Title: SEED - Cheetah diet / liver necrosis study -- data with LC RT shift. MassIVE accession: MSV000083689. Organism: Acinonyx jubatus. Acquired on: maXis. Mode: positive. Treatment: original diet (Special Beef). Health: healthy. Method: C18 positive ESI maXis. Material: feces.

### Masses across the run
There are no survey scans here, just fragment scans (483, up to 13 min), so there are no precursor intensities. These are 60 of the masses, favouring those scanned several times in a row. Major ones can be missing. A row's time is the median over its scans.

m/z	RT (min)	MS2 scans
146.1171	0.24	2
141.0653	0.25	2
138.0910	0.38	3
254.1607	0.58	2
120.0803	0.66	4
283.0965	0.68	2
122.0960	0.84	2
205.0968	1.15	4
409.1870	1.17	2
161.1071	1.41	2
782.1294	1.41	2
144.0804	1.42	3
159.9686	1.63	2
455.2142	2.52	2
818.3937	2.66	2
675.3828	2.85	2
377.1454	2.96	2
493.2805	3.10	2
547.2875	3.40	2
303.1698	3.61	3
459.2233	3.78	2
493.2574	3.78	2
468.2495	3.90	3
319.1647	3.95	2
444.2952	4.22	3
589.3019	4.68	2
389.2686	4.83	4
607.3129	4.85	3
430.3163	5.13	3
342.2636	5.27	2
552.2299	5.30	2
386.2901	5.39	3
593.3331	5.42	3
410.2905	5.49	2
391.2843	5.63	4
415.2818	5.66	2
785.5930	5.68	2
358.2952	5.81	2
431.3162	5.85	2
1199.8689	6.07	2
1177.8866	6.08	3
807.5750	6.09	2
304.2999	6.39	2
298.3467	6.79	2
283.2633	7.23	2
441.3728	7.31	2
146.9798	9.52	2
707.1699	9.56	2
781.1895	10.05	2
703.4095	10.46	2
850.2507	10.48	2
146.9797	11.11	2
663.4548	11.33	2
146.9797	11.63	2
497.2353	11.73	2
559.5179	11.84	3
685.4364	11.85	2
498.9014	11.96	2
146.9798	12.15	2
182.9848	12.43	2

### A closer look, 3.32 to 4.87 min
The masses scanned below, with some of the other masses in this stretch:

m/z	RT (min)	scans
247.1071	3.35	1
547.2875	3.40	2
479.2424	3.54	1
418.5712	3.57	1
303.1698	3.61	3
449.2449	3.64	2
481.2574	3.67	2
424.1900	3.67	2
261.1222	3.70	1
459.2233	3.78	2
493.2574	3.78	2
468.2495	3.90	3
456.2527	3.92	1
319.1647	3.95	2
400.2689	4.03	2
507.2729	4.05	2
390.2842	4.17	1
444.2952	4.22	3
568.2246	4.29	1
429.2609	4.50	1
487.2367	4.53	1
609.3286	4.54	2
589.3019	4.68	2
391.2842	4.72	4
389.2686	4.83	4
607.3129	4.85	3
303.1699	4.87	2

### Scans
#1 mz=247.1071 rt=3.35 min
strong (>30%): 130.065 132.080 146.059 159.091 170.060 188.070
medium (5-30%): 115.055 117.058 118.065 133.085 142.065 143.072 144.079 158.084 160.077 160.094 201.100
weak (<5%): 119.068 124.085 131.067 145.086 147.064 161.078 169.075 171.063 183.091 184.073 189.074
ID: Characteristic ions: 159.091 tryptophan immonium, 130.065 indolylmethyl (quinolinium). N-Acetyltryptophan, C13H14N2O3, [M+H]+, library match (level 2). SMILES CC(O)=NC(Cc1c[nH]c2ccccc12)C(=O)O. Belongs to Carboxylic acids and derivatives.

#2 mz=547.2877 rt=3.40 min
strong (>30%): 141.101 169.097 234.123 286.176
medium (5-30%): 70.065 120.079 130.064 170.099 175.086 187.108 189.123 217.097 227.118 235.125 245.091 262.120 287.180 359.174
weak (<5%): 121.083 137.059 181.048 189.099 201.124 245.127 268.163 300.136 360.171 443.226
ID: Likely formula C26H38N6O7 ([M+H]+, ion C26H39N6O7+). Likely class: Polypeptides.
Chance of each structure for C26H38N6O7 [M+H]+: CC(NC(=O)C1CCCN1C(=O)C(Cc1ccccc1)NC(=O)C(N)CC(N)=O)C(=O)NC(C(=O)O)C(C)C (in silico) 0.23; other 0.77

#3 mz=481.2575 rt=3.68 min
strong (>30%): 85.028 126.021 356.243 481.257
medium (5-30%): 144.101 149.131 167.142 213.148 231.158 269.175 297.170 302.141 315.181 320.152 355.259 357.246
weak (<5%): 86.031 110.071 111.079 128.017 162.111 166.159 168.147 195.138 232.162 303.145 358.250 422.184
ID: Fragments: 356.243 C19H34NO5+, 126.021 C2H8NO3S+. Likely formula C21H40N2O8S ([M+H]+, ion C21H41N2O8S+). Likely class: Fatty Acyls.
Chance of each structure for C21H40N2O8S [M+H]+: C[N+](C)(C)CC(CC(=O)[O-])OC(=O)CCCCCCCCCCC(=O)NCCS(=O)(=O)O (in silico) 0.22; other 0.78

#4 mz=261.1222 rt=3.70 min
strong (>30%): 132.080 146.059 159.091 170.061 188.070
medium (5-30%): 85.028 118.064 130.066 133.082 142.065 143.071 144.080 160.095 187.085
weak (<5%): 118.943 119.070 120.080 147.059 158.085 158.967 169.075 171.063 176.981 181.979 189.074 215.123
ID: Level 3: C14H16N2O3 | [M+H]+ | CCC(=O)NC(Cc1c[nH]c2ccccc12)C(=O)O or isomer

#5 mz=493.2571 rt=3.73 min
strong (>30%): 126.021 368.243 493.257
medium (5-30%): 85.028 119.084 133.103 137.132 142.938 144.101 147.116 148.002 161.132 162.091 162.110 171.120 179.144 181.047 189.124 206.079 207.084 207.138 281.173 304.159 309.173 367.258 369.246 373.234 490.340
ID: Small ions: 161.132 C12H17+, 147.116 C11H15+, 137.132 C10H17+, 85.028 C4H5O2+. No formula scored well. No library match.

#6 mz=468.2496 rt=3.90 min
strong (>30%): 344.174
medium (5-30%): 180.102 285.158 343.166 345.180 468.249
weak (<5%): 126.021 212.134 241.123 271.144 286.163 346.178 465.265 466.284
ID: Ion formula C26H34N3O5+; adduct and structure open. May be an in-source fragment.

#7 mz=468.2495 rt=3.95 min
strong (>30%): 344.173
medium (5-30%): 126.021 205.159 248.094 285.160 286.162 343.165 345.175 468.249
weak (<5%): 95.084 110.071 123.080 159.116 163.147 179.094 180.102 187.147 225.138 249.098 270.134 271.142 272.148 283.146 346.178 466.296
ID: Ion formula C26H34N3O5+; adduct and structure open. May be an in-source fragment.

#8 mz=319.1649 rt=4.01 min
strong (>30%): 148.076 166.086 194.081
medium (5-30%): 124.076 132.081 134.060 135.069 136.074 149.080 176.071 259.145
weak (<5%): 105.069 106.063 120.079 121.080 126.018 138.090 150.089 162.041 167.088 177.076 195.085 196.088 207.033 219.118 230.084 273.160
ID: Likely formula C17H22N2O4 ([M+H]+, ion C17H23N2O4+).

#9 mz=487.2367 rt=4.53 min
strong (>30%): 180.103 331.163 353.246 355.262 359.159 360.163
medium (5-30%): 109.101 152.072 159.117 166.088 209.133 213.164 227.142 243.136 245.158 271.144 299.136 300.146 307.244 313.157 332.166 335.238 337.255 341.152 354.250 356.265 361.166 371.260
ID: Small ions: 159.117 C12H15+, 109.101 C8H13+. No formula scored well. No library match.

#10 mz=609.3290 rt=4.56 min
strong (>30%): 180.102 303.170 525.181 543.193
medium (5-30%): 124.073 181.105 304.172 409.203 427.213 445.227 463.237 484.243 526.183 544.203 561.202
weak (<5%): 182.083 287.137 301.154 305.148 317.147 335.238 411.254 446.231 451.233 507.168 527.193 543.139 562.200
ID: Likely formula C33H44N4O7 ([M+H]+, ion C33H45N4O7+). Likely class: Tetrapyrroles and derivatives.
Chance of each structure for C33H44N4O7 [M+H]+: CCC1=C(C)C(Cc2[nH]c(Cc3[nH]c(CC4NC(=O)C(C)=C4CCO)c(C)c3CCC(=O)O)c(CCC(=O)O)c2C)NC1=O 0.23; CC=C1C(=O)NC(Cc2[nH]c(Cc3[nH]c(=CC4NC(=O)C(C)C4CC)c(=CO)c3CCC(=O)O)c(CCC(=O)O)c2C)C1C 0.06; CCC1C(=O)NC(Cc2[nH]c(Cc3[nH]c(C=C4NC(=O)C(C)C4CC)c(C)c3CCC(=O)O)c(CCC(=O)O)c2C)C1=CO 0.05; other 0.66

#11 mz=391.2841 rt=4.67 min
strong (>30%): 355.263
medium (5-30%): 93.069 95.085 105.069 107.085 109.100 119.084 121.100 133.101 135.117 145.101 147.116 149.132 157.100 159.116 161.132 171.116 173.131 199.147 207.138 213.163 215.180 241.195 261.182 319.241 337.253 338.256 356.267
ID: The precursor loses H4O2 (two waters) to 355.263. [M+H-H2O]+ of cholic acid (C24H40O5); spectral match. CC(CCC(=O)O)C1CCC2C3C(O)CC4CC(O)CCC4(C)C3CC(O)C12C Could also be 3a,4b,7a-trihydroxy-5b-cholanoic acid (CC(CCC(=O)O)C1CCC2C3C(O)CC4C(O)C(O)CCC4(C)C3CCC12C). (Steroids and steroid derivatives)

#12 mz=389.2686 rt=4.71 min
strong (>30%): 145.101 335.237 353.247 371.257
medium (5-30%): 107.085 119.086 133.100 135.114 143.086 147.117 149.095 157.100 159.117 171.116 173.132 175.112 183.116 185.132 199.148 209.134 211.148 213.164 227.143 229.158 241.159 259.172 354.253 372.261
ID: Fragment formulas: 371.257 C24H35O3+, 353.247 C24H33O2+, 335.237 C24H31O+, 145.101 C11H13+. Ion formula C24H37O4+; adduct and structure open. Likely class: Steroids and steroid derivatives.

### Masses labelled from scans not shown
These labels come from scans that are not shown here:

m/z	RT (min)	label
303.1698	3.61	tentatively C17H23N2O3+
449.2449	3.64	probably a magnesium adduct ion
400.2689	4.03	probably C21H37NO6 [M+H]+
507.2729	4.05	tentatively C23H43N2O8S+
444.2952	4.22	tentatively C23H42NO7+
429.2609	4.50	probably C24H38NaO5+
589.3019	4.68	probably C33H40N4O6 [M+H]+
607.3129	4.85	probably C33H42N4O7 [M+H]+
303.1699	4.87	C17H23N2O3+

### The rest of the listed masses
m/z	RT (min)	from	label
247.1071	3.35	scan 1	putatively N-Acetyltryptophan, C13H14N2O3 [M+H]+
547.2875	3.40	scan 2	probably C26H38N6O7 [M+H]+
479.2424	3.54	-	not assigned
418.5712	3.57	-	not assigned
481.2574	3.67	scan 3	probably C21H40N2O8S [M+H]+
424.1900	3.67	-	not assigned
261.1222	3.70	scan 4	tentatively CCC(=O)NC(Cc1c[nH]c2ccccc12)C(=O)O or an isomer, C14H16N2O3 [M+H]+
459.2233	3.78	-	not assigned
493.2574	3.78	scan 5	not assigned
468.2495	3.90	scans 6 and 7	probably C26H34N3O5+
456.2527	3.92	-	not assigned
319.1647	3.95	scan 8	probably C17H22N2O4 [M+H]+
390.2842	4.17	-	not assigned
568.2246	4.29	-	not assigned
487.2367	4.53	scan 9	not assigned
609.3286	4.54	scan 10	probably C33H44N4O7 [M+H]+
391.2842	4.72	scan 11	putatively cholic acid or an isomer, C24H40O5 [M+H-H2O]+
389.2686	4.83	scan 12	C24H37O4+